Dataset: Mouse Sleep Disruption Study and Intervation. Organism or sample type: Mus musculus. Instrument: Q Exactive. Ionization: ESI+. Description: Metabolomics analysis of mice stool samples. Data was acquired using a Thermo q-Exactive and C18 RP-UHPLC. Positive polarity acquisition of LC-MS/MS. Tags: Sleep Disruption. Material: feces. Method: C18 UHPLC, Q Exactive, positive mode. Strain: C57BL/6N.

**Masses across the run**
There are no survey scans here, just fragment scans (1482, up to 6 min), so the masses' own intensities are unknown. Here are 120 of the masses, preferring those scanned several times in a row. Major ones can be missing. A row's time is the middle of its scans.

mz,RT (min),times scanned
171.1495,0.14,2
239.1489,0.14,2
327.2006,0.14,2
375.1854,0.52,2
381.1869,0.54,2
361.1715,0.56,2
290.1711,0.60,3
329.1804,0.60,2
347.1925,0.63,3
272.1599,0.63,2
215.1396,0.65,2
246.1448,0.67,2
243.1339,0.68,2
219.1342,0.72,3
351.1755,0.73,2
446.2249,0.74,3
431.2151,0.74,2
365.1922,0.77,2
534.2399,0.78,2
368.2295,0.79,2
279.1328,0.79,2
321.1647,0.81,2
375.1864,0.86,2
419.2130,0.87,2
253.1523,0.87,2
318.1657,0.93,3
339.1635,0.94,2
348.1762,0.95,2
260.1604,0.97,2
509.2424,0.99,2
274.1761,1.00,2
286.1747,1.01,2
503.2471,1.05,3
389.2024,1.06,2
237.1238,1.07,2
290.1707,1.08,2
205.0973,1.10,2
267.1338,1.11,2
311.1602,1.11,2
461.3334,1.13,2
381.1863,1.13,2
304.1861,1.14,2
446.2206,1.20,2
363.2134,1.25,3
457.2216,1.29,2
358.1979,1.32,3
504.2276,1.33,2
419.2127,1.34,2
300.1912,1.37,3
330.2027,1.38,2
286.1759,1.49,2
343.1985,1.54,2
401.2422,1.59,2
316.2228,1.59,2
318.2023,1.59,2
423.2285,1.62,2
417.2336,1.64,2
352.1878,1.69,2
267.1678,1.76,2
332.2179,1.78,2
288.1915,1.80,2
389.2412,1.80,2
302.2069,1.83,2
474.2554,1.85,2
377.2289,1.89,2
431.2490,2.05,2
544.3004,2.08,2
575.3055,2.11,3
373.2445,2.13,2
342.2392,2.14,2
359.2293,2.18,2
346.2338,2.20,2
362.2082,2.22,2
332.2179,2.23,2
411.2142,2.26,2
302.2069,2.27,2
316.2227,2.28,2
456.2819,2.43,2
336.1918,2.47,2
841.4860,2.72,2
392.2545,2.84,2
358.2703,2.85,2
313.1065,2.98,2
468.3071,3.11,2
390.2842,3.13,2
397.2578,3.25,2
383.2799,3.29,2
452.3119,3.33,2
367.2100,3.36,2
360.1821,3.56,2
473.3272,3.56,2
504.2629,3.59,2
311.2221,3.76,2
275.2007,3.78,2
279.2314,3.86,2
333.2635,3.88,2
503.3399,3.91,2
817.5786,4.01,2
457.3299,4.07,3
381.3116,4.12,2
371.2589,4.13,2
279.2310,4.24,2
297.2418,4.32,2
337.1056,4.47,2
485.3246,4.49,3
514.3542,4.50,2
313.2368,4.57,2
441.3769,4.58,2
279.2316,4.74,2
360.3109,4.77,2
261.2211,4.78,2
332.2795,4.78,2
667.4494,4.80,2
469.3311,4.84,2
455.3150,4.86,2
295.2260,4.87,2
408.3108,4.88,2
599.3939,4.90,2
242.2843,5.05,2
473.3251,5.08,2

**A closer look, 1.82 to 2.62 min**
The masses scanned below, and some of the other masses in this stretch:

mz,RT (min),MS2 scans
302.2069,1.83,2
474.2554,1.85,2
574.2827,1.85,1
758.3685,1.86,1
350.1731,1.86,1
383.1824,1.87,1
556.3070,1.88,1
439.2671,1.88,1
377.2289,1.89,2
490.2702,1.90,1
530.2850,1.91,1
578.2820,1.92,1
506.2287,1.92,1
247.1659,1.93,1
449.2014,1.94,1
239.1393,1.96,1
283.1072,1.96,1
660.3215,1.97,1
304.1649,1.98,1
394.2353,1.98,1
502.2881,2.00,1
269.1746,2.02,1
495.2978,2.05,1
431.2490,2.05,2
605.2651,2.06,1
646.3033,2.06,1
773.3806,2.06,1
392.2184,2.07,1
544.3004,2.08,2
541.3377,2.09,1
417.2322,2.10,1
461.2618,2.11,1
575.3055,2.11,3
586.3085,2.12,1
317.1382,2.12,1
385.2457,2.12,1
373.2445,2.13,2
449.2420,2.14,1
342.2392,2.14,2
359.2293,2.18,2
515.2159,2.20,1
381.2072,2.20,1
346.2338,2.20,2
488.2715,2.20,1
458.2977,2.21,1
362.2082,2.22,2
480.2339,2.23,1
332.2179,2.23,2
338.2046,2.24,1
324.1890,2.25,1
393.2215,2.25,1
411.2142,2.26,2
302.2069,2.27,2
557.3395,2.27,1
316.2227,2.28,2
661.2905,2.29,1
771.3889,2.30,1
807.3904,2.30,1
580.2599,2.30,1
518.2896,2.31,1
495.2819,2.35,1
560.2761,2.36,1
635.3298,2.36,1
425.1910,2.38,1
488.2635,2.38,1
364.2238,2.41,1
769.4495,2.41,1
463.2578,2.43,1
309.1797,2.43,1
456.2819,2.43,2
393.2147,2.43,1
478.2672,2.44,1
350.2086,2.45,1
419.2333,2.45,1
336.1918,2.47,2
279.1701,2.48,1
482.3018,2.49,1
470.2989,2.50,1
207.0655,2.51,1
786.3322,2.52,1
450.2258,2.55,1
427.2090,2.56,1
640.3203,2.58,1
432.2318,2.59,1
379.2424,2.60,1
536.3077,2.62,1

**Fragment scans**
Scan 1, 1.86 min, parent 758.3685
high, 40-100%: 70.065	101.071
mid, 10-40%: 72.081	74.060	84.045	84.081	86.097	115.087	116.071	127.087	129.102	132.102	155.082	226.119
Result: Small ions: 116.071 C5H10NO2+, 115.087 C5H11N2O+, 101.071 C4H9N2O+, 86.097 C5H12N+, 84.081 C5H10N+, 84.045 C4H6NO+, 74.060 C3H8NO+, 72.081 C4H10N+, 70.065 C4H8N+. Commonly read as 86.097 (leucine or isoleucine immonium), 84.045 (glutamate or glutamine fragment), 70.065 (proline immonium), though other structures fit. No formula scored well. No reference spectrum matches.

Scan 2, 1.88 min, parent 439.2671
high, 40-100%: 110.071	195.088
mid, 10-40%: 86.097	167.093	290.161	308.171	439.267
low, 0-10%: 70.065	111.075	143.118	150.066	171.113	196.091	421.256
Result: Ion C20H35N6O5+, likely [M+H]+ of C20H34N6O5; structure open. Confidence 0.99. Likely class: Polypeptides.
Peaks: 70.065 C4H8N+; 86.097 C5H12N+; 110.071 C5H8N3+; 143.118 C7H15N2O+; 150.066 C7H8N3O+; 167.093 C7H11N4O+; 171.113 C8H15N2O2+; 195.088 C8H11N4O2+; 290.161 C14H20N5O2+ (loss of C6H15NO3); 308.171 C14H22N5O3+ (loss of C6H13NO2); 421.256 C20H33N6O4+ (loss of H2O); 439.267 C20H35N6O5+ precursor

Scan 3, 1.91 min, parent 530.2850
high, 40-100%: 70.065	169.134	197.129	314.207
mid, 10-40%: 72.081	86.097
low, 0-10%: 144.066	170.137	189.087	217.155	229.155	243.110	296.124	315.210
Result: Ion C23H40N5O9+, likely [M+H]+ of C23H39N5O9; structure open. Confidence 0.95. Likely class: Polypeptides.
Peaks: 70.065 C4H8N+; 72.081 C4H10N+; 86.097 C5H12N+; 144.066 C6H10NO3+; 169.134 C9H17N2O+; 189.087 C7H13N2O4+; 197.129 C10H17N2O2+; 217.155 C10H21N2O3+; 229.155 C11H21N2O3+; 243.110 C9H15N4O4+; 296.124 C13H18N3O5+; 314.207 C15H28N3O4+

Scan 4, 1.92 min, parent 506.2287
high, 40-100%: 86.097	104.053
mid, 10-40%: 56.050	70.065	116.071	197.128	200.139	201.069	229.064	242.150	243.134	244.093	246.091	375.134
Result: Ion C20H36N5O8S+, likely [M+H]+ of C20H35N5O8S; structure open. Confidence 0.95. Likely class: Polypeptides.
Peaks: 56.050 C3H6N+; 70.065 C4H8N+; 86.097 C5H12N+; 104.053 C4H10NS+; 116.071 C5H10NO2+; 197.128 C10H17N2O2+; 200.139 C9H18N3O2+; 242.150 C11H20N3O3+; 243.134 C11H19N2O4+; 244.093 C9H14N3O5+; 375.134 C14H23N4O6S+ (loss of C6H13NO2)
Ranked candidates for C20H35N5O8S [M+H]+: CCC(C)C(NC(=O)C(CCC(=O)O)NC(=O)C(CC(N)=O)NC(=O)C(N)CCSC)C(=O)O (in silico): 9%; CSCCC(N)C(=O)NC(CC(N)=O)C(=O)NC(CCC(=O)O)C(=O)NC(CC(C)C)C(=O)O (in silico): 6%; not listed: 85%

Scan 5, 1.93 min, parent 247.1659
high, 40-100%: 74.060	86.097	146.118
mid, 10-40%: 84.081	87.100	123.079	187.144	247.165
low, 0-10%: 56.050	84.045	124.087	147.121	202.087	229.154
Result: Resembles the [M+H]+ spectrum of Thr-Ile (CCC(C)C(NC(=O)C(N)C(C)O)C(=O)O, m/z 233.1496); the precursor differs by +CH2. (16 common, 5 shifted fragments) That gives C11H22N2O4 ([M+H]+). Most simply one more CH2 (methylated form or homolog), position undetermined. Treat the relationship as a lead only.
Peaks: 56.050 C3H6N+ (loss of C8H17NO4); 74.060 C3H8NO+ (loss of C8H15NO3); 84.045 C4H6NO+ (loss of C7H17NO3); 84.081 C5H10N+ (loss of C6H13NO4); 86.097 C5H12N+ (loss of C6H11NO4); 146.118 C7H16NO2+ (loss of C4H7NO2); 187.144 C9H19N2O2+ (loss of C2H4O2); 229.154 C11H21N2O3+ (loss of H2O); 247.165 C11H23N2O4+ precursor

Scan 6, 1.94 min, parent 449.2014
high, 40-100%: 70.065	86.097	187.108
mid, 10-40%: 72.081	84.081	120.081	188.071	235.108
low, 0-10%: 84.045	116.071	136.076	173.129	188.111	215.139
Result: Ion C21H29N4O7+, likely [M+H]+ of C21H28N4O7; structure open. Confidence 0.99. Likely class: Polypeptides.
Peaks: 70.065 C4H8N+; 72.081 C4H10N+; 84.045 C4H6NO+; 84.081 C5H10N+; 86.097 C5H12N+; 116.071 C5H10NO2+; 136.076 C8H10NO+; 173.129 C8H17N2O2+; 187.108 C8H15N2O3+; 188.071 C11H10NO2+; 215.139 C10H19N2O3+; 235.108 C12H15N2O3+
Ranked candidates for C21H28N4O7 [M+H]+: CC(NC(=O)C1CCCN1C(=O)C(Cc1ccccc1)NC(=O)C(N)CC(=O)O)C(=O)O (in silico): 12%; not listed: 88%

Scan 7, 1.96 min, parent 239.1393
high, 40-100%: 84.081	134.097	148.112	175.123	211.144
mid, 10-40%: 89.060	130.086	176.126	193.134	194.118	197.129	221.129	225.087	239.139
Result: Best ion formula, uncertain: C12H19N2O3+. Confidence 0.82. Likely class: Carboxylic acids and derivatives.
Peaks: 84.081 C5H10N+ (loss of C7H9NO3); 130.086 C6H12NO2+ (loss of C6H7NO); 134.097 C9H12N+ (loss of C3H7NO3); 148.112 C10H14N+ (loss of C2H5NO3); 175.123 C11H15N2+ (loss of CH2O2 + H2O); 193.134 C11H17N2O+ (loss of CH2O2); 194.118 C11H16NO2+ (loss of CH3NO); 197.129 C10H17N2O2+ (loss of C2H2O); 211.144 C11H19N2O2+ (loss of CO); 221.129 C12H17N2O2+ (loss of H2O); 239.139 C12H19N2O3+ precursor
Ranked candidates for C12H18N2O3 [M+H]+: 2-amino-6-(2-formyl-5-methylpyrrol-1-yl)hexanoic acid, Cc1ccc(C=O)n1CCCCC(N)C(=O)O (in silico): 19%; not listed: 81%

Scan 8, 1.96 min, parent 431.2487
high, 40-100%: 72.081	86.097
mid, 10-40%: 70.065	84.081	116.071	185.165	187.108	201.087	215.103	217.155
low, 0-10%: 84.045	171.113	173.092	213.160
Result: Ion C19H35N4O7+, likely [M+H]+ of C19H34N4O7; structure open. Confidence 0.93.
Peaks: 70.065 C4H8N+; 72.081 C4H10N+; 84.045 C4H6NO+; 84.081 C5H10N+; 86.097 C5H12N+; 116.071 C5H10NO2+; 171.113 C8H15N2O2+; 173.092 C7H13N2O3+; 185.165 C10H21N2O+; 187.108 C8H15N2O3+; 201.087 C8H13N2O4+; 213.160 C11H21N2O2+; 215.103 C9H15N2O4+; 217.155 C10H21N2O3+

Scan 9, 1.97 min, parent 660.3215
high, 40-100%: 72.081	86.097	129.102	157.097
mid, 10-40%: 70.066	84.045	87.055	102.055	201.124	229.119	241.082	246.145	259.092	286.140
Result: Ion C27H46N7O12+, likely [M+H]+ of C27H45N7O12; structure open. Confidence 0.99. Likely class: Carboxylic acids and derivatives.
Peaks: 70.066 C4H8N+; 72.081 C4H10N+; 84.045 C4H6NO+; 86.097 C5H12N+; 87.055 C3H7N2O+; 102.055 C4H8NO2+; 129.102 C6H13N2O+; 157.097 C7H13N2O2+; 201.124 C9H17N2O3+; 246.145 C10H20N3O4+; 259.092 C10H15N2O6+

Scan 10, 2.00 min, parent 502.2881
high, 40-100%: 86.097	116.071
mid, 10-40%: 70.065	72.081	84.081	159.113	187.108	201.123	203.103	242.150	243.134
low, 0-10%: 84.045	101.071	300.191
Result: Ion C22H40N5O8+, likely [M+H]+ of C22H39N5O8; structure open. Confidence 0.99.
Peaks: 70.065 C4H8N+; 72.081 C4H10N+; 84.045 C4H6NO+; 84.081 C5H10N+; 86.097 C5H12N+; 101.071 C4H9N2O+; 116.071 C5H10NO2+; 159.113 C7H15N2O2+; 187.108 C8H15N2O3+; 201.123 C9H17N2O3+; 203.103 C8H15N2O4+; 242.150 C11H20N3O3+; 243.134 C11H19N2O4+; 300.191 C14H26N3O4+

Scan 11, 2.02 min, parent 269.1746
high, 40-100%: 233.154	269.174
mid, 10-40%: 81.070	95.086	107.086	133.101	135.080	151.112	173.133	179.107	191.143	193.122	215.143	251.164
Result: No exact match. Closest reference: Verrucarol, CC1=CC2OC3CC(O)C(C)(C2(CO)CC1)C31CO1 ([M+H]+ 267.1591), shifted by +2.0157 (+H2). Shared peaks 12, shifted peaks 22. Ion C15H25O4+, neutral C15H24O4. The formula is firmer than the structure.
Peaks: 81.070 C6H9+ (loss of C9H16O4); 95.086 C7H11+ (loss of C8H14O4); 107.086 C8H11+ (loss of C7H14O4); 133.101 C10H13+ (loss of C5H12O4); 135.080 C9H11O+ (loss of C6H14O3); 173.133 C13H17+; 191.143 C13H19O+ (loss of C2H6O3); 215.143 C15H19O+ (loss of 3 H2O); 233.154 C15H21O2+ (loss of 2 H2O); 251.164 C15H23O3+ (loss of H2O); 269.174 C15H25O4+ precursor

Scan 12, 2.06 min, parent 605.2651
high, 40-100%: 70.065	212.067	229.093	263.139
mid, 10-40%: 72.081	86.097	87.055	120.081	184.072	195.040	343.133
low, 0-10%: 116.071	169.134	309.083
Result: Ion C26H37N8O9+, likely [M+H]+ of C26H36N8O9; structure open. Confidence 0.92. Likely class: Polypeptides.
Peaks: 70.065 C4H8N+; 72.081 C4H10N+; 86.097 C5H12N+; 87.055 C3H7N2O+; 116.071 C5H10NO2+; 169.134 C9H17N2O+; 184.072 C7H10N3O3+; 195.040 C8H7N2O4+; 263.139 C14H19N2O3+
Ranked candidates for C26H36N8O9 [M+H]+: NC(=O)CC(N)C(=O)NC(CC(N)=O)C(=O)NC(CC(N)=O)C(=O)N1CCCC1C(=O)NC(Cc1ccccc1)C(=O)O (in silico): 22%; not listed: 78%

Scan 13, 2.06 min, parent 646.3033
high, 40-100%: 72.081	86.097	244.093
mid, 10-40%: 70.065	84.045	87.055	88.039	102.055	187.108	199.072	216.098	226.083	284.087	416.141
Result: Ion C26H44N7O12+, likely [M+H]+ of C26H43N7O12; structure open. Confidence 0.97. Likely class: Carboxylic acids and derivatives.
Peaks: 70.065 C4H8N+; 72.081 C4H10N+; 84.045 C4H6NO+; 86.097 C5H12N+; 87.055 C3H7N2O+; 88.039 C3H6NO2+; 102.055 C4H8NO2+; 187.108 C8H15N2O3+; 284.087 C11H14N3O6+; 416.141 C15H22N5O9+

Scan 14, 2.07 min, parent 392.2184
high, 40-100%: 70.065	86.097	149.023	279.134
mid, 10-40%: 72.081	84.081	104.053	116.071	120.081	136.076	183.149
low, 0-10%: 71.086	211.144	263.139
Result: Ion C20H30N3O5+, likely [M+H]+ of C20H29N3O5; structure open. Confidence 0.94.
Peaks: 70.065 C4H8N+; 71.086 C5H11+; 72.081 C4H10N+; 84.081 C5H10N+; 86.097 C5H12N+; 116.071 C5H10NO2+; 136.076 C8H10NO+; 149.023 C8H5O3+; 183.149 C10H19N2O+; 211.144 C11H19N2O2+ (loss of C9H11NO3); 263.139 C14H19N2O3+ (loss of C6H11NO2); 279.134 C14H19N2O4+ (loss of C6H11NO)
Ranked candidates for C20H29N3O5 [M+H]+: Leu-Pro-Tyr, CC(C)CC(N)C(=O)N1CCCC1C(=O)NC(Cc1ccc(O)cc1)C(=O)O: 6%; Ile-Pro-Tyr, CCC(C)C(N)C(=O)N1CCCC1C(=O)NC(Cc1ccc(O)cc1)C(=O)O: 3%; Leu-Tyr-Pro, CC(C)CC(N)C(=O)NC(Cc1ccc(O)cc1)C(=O)N1CCCC1C(=O)O: 3%; not listed: 88%

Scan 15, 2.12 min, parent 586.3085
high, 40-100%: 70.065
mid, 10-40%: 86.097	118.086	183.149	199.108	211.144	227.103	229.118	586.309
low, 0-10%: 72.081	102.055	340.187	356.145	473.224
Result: Ion C26H44N5O10+, likely [M+H]+ of C26H43N5O10; structure open. Confidence 0.99. Likely class: Polypeptides.
Peaks: 70.065 C4H8N+; 72.081 C4H10N+; 86.097 C5H12N+; 102.055 C4H8NO2+; 118.086 C5H12NO2+; 183.149 C10H19N2O+; 199.108 C9H15N2O3+; 211.144 C11H19N2O2+; 227.103 C10H15N2O4+; 229.118 C10H17N2O4+; 340.187 C16H26N3O5+; 356.145 C15H22N3O7+; 473.224 C20H33N4O9+ (loss of C6H11NO); 586.309 C26H44N5O10+ precursor
Ranked candidates for C26H43N5O10 [M+H]+: CC(C)CC(N)C(=O)N1CCCC1C(=O)NC(CCC(=O)O)C(=O)NC(CCC(=O)O)C(=O)NC(C(=O)O)C(C)C: 7%; CCC(C)C(N)C(=O)N1CCCC1C(=O)NC(CCC(=O)O)C(=O)NC(CCC(=O)O)C(=O)NC(C(=O)O)C(C)C (in silico): 3%; not listed: 90%

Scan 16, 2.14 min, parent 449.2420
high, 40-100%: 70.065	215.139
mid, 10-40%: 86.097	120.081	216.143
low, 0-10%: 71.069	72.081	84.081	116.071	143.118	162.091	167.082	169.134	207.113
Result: Ion C22H33N4O6+, likely [M+H]+ of C22H32N4O6; structure open. Confidence 1.00. Likely class: Polypeptides.
Peaks: 70.065 C4H8N+; 72.081 C4H10N+; 86.097 C5H12N+; 143.118 C7H15N2O+; 162.091 C10H12NO+; 207.113 C11H15N2O2+; 215.139 C10H19N2O3+
Ranked candidates for C22H32N4O6 [M+H]+: CC(C)C(NC(=O)C1CCCN1C(=O)C(CO)NC(=O)C(N)Cc1ccccc1)C(=O)O (in silico): 17%; CC(C)C(NC(=O)C1CCCN1C(=O)C(Cc1ccccc1)NC(=O)C(N)CO)C(=O)O (in silico): 3%; not listed: 80%

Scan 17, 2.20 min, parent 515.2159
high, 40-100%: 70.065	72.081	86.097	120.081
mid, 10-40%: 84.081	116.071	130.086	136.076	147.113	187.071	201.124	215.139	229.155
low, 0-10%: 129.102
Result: Small ions: 116.071 C5H10NO2+, 86.097 C5H12N+, 84.081 C5H10N+, 72.081 C4H10N+, 70.065 C4H8N+. Commonly read as 86.097 (leucine or isoleucine immonium), 84.081 (lysine or pipecolate immonium), 70.065 (proline immonium), though other structures fit. No formula scored well. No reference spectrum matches.

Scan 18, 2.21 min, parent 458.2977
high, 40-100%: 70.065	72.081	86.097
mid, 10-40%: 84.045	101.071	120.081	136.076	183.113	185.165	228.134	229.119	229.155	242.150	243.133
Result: Ion C21H40N5O6+, likely [M+H]+ of C21H39N5O6; structure open. This scan alone may not settle the call. Confidence 0.90.
Peaks: 70.065 C4H8N+; 72.081 C4H10N+; 84.045 C4H6NO+; 86.097 C5H12N+; 101.071 C4H9N2O+; 136.076 C8H10NO+; 183.113 C9H15N2O2+; 185.165 C10H21N2O+; 228.134 C10H18N3O3+; 229.119 C10H17N2O4+; 229.155 C11H21N2O3+; 242.150 C11H20N3O3+; 243.133 C11H19N2O4+

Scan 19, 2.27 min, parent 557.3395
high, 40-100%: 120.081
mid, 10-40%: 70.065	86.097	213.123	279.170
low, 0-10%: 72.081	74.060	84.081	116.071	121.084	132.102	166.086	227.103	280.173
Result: Small ions: 116.071 C5H10NO2+, 86.097 C5H12N+, 72.081 C4H10N+, 70.065 C4H8N+. Commonly read as 86.097 (leucine or isoleucine immonium), 70.065 (proline immonium), though other structures fit. No formula scored well. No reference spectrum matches.

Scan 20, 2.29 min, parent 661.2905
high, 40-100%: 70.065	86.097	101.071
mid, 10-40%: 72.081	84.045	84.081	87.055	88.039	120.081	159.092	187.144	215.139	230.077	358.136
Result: Small ions: 159.092 C10H11N2+, 101.071 C4H9N2O+, 88.039 C3H6NO2+, 87.055 C3H7N2O+, 86.097 C5H12N+, 84.081 C5H10N+, 84.045 C4H6NO+, 72.081 C4H10N+, 70.065 C4H8N+. Commonly read as 159.092 (tryptophan immonium), 84.081 (lysine or pipecolate immonium), 84.045 (glutamate or glutamine fragment), though other structures fit. No formula scored well. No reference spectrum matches.

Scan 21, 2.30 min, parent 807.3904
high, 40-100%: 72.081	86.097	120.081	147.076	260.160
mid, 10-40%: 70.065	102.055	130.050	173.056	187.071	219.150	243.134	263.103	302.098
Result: Ion C36H55N8O13+, likely [M+H]+ of C36H54N8O13; structure open. Confidence 0.94.
Peaks: 70.065 C4H8N+; 72.081 C4H10N+; 86.097 C5H12N+; 102.055 C4H8NO2+; 130.050 C5H8NO3+; 147.076 C5H11N2O3+; 173.056 C6H9N2O4+; 187.071 C7H11N2O4+; 219.150 C13H19N2O+; 260.160 C11H22N3O4+

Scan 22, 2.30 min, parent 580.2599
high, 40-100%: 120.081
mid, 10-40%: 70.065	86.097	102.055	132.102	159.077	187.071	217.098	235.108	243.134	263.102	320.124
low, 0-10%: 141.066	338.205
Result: Ion C26H38N5O10+, likely [M+H]+ of C26H37N5O10; structure open. Confidence 0.97. Likely class: Polypeptides.
Peaks: 70.065 C4H8N+; 86.097 C5H12N+; 102.055 C4H8NO2+; 132.102 C6H14NO2+; 141.066 C6H9N2O2+; 159.077 C6H11N2O3+; 187.071 C7H11N2O4+; 217.098 C12H13N2O2+; 235.108 C12H15N2O3+; 243.134 C11H19N2O4+; 263.102 C13H15N2O4+; 320.124 C15H18N3O5+; 338.205 C12H28N5O6+

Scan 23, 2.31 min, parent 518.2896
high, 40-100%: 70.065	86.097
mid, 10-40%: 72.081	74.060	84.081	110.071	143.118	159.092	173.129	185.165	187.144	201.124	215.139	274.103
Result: Small ions: 86.097 C5H12N+, 84.081 C5H10N+, 74.060 C3H8NO+, 72.081 C4H10N+, 70.065 C4H8N+. Commonly read as 86.097 (leucine or isoleucine immonium), 70.065 (proline immonium), though other structures fit. No formula scored well. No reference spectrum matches.

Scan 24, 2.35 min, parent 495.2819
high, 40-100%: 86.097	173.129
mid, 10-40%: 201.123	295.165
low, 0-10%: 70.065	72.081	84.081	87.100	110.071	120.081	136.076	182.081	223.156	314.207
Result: Ion C24H39N4O7+, likely [M+H]+ of C24H38N4O7; structure open. Confidence 0.99. Likely class: Polypeptides.
Peaks: 70.065 C4H8N+; 72.081 C4H10N+; 86.097 C5H12N+; 110.071 C5H8N3+; 173.129 C8H17N2O2+; 182.081 C9H12NO3+; 201.123 C9H17N2O3+; 223.156 C11H19N4O+; 295.165 C15H23N2O4+; 314.207 C15H28N3O4+ (loss of C9H11NO3)
Ranked candidates for C24H38N4O7 [M+H]+: CCC(C)C(NC(=O)C(N)CO)C(=O)NC(C(=O)NC(Cc1ccc(O)cc1)C(=O)O)C(C)CC (in silico): 6%; CCC(C)C(NC(=O)C(N)CO)C(=O)NC(CC(C)C)C(=O)NC(Cc1ccc(O)cc1)C(=O)O (in silico): 4%; not listed: 90%

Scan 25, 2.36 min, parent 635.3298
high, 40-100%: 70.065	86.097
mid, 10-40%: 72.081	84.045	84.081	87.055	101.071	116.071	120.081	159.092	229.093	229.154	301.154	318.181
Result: Small ions: 159.092 C10H11N2+, 116.071 C5H10NO2+, 101.071 C4H9N2O+, 87.055 C3H7N2O+, 86.097 C5H12N+, 84.081 C5H10N+, 84.045 C4H6NO+, 72.081 C4H10N+, 70.065 C4H8N+. Commonly read as 159.092 (tryptophan immonium), 84.081 (lysine or pipecolate immonium), 84.045 (glutamate or glutamine fragment), though other structures fit. No formula scored well. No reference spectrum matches.

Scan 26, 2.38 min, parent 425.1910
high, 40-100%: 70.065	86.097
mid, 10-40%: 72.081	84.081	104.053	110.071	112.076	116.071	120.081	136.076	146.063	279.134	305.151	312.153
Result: Mass differences fit C6H10O4 to 279.134. Small ions: 116.071 C5H10NO2+, 86.097 C5H12N+, 84.081 C5H10N+, 72.081 C4H10N+, 70.065 C4H8N+. Commonly read as 86.097 (leucine or isoleucine immonium), 84.081 (lysine or pipecolate immonium), 70.065 (proline immonium), though other structures fit. Ranked ion formulas (unconfirmed): C20H29N2O8+ 0.20. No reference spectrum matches.

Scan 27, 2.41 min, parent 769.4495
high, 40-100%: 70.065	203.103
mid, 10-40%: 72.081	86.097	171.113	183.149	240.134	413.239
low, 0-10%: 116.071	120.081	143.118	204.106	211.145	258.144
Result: Ion C35H61N8O11+, likely [M+H]+ of C35H60N8O11; structure open. Confidence 0.91. Likely class: Polypeptides.
Peaks: 70.065 C4H8N+; 72.081 C4H10N+; 86.097 C5H12N+; 116.071 C5H10NO2+; 143.118 C7H15N2O+; 171.113 C8H15N2O2+; 183.149 C10H19N2O+; 203.103 C8H15N2O4+; 211.145 C11H19N2O2+; 240.134 C11H18N3O3+; 258.144 C11H20N3O4+

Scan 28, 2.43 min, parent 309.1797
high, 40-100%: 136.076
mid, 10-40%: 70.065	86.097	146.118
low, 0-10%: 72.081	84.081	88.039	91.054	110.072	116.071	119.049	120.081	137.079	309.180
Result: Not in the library, but it fragments like H-Tyr-Leu-OH (CC(C)CC(NC(=O)C(N)Cc1ccc(O)cc1)C(=O)O) offset by +14.0157 = +CH2. 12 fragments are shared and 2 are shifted. Ion C16H25N2O4+, neutral C16H24N2O4. Suggests one more CH2 (methylated form or homolog). The link is tentative.
Peaks: 70.065 C4H8N+; 72.081 C4H10N+; 84.081 C5H10N+; 86.097 C5H12N+; 91.054 C7H7+; 119.049 C8H7O+ (loss of C8H18N2O3); 136.076 C8H10NO+ (loss of C8H15NO3); 146.118 C7H16NO2+ (loss of C9H9NO2); 309.180 C16H25N2O4+ precursor

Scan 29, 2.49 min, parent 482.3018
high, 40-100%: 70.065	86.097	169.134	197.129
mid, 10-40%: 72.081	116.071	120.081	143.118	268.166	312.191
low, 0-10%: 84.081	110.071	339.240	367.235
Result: Small ions: 116.071 C5H10NO2+, 86.097 C5H12N+, 84.081 C5H10N+, 72.081 C4H10N+, 70.065 C4H8N+. Commonly read as 86.097 (leucine or isoleucine immonium), 70.065 (proline immonium), though other structures fit. Ranked ion formulas (unconfirmed): C28H40N3O4+ 0.10. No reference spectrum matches.

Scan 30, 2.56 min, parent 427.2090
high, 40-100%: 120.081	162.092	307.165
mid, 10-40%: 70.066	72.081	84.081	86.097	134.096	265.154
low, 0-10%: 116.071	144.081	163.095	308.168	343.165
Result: Best ion formula, uncertain: C20H31N2O8+. Confidence 0.51.
Peaks: 70.066 C4H8N+; 72.081 C4H10N+; 84.081 C5H10N+; 86.097 C5H12N+; 116.071 C5H10NO2+; 134.096 C9H12N+; 144.081 C10H10N+; 162.092 C10H12NO+; 265.154 C14H21N2O3+ (loss of C6H10O5); 307.165 C16H23N2O4+ (loss of C4H8O4); 343.165 C19H23N2O4+

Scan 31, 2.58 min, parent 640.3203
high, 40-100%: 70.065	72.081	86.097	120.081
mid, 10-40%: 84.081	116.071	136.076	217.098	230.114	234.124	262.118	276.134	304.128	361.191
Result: Small ions: 116.071 C5H10NO2+, 86.097 C5H12N+, 84.081 C5H10N+, 72.081 C4H10N+, 70.065 C4H8N+. Commonly read as 86.097 (leucine or isoleucine immonium), 84.081 (lysine or pipecolate immonium), 70.065 (proline immonium), though other structures fit. No formula scored well. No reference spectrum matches.

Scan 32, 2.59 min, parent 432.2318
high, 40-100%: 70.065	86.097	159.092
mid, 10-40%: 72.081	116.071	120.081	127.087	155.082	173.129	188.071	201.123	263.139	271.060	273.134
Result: Small ions: 159.092 C10H11N2+, 116.071 C5H10NO2+, 86.097 C5H12N+, 72.081 C4H10N+, 70.065 C4H8N+. Commonly read as 159.092 (tryptophan immonium), 86.097 (leucine or isoleucine immonium), 70.065 (proline immonium), though other structures fit. Ranked ion formulas (unconfirmed): C23H34N3O3S+ 0.16. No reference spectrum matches.

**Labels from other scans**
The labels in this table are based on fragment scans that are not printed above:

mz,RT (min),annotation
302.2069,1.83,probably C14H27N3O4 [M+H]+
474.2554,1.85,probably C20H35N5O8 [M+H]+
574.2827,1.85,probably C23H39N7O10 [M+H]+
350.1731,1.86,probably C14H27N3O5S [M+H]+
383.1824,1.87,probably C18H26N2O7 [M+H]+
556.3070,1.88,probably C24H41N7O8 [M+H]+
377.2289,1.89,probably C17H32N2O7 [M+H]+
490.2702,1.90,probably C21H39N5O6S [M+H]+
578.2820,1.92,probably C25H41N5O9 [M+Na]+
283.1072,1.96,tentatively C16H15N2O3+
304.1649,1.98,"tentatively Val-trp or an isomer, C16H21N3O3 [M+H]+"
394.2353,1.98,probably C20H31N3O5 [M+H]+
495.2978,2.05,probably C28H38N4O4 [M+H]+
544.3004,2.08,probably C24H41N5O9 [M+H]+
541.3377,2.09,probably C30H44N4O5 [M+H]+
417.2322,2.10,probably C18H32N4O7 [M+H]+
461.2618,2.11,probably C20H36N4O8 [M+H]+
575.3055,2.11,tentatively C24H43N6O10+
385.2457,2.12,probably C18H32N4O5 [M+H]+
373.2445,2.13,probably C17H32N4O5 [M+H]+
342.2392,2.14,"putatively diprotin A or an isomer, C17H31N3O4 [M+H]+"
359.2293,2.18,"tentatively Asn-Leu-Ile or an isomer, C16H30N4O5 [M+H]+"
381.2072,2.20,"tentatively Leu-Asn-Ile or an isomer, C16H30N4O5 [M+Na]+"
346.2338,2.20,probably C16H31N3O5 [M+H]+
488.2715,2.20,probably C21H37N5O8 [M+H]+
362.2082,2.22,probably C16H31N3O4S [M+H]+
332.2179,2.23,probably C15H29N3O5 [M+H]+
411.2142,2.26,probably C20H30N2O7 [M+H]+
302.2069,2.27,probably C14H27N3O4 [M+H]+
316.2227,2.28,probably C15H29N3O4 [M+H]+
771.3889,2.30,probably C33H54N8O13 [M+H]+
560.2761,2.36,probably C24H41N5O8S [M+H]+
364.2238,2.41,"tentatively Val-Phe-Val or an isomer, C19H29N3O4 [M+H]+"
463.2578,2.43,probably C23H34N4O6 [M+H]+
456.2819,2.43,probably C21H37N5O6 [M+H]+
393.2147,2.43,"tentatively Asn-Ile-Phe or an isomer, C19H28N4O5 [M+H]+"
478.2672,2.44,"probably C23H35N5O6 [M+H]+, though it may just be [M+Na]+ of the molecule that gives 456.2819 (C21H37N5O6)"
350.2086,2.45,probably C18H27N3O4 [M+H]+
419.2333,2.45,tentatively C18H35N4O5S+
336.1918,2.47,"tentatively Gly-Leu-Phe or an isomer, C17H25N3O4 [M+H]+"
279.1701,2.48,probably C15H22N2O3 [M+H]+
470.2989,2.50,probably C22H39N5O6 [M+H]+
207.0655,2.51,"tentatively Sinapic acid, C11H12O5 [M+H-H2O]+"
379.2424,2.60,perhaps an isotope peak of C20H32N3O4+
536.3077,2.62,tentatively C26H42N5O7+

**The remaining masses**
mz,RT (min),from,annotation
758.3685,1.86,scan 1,unlabelled
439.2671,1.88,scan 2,probably C20H34N6O5 [M+H]+
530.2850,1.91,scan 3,probably C23H39N5O9 [M+H]+
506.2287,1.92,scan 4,probably C20H35N5O8S [M+H]+
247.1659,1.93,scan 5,probably C11H22N2O4 [M+H]+
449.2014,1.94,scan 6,probably C21H28N4O7 [M+H]+
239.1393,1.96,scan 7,tentatively C12H19N2O3+
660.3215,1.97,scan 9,probably C27H45N7O12 [M+H]+
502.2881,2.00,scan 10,probably C22H39N5O8 [M+H]+
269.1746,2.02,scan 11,probably C15H24O4 [M+H]+
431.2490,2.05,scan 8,probably C19H34N4O7 [M+H]+
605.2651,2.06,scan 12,probably C26H36N8O9 [M+H]+
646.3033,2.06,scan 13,probably C26H43N7O12 [M+H]+
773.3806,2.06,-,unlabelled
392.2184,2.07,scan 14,probably C20H29N3O5 [M+H]+
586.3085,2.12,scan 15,probably C26H43N5O10 [M+H]+
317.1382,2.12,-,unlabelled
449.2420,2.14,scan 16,probably C22H32N4O6 [M+H]+
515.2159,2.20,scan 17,unlabelled
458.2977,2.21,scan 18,probably C21H39N5O6 [M+H]+
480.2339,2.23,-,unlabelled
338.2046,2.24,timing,probably [M+Na]+ of the molecule that gives 316.2227 (C15H29N3O4)
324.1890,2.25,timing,probably [M+Na]+ of the molecule that gives 302.2069 (C14H27N3O4)
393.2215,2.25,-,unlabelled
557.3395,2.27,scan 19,unlabelled
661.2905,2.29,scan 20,unlabelled
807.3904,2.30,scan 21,probably C36H54N8O13 [M+H]+
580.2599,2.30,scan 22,probably C26H37N5O10 [M+H]+
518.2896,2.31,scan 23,unlabelled
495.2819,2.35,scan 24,probably C24H38N4O7 [M+H]+
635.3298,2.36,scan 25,unlabelled
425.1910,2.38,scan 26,unlabelled
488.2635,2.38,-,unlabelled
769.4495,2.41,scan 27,probably C35H60N8O11 [M+H]+
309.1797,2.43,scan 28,C16H25N2O4+
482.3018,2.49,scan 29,unlabelled
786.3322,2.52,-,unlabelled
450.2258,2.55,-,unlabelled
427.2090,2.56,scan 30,tentatively C20H31N2O8+
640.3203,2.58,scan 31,unlabelled
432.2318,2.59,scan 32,unlabelled

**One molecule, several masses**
- At 2.27 min, 2 masses probably come from one molecule, C14H27N3O4: 302.2069 [M+H]+ and 324.1890 [M+Na]+.
- At 2.28 min, 2 masses probably come from one molecule, C15H29N3O4: 316.2227 [M+H]+ and 338.2046 [M+Na]+.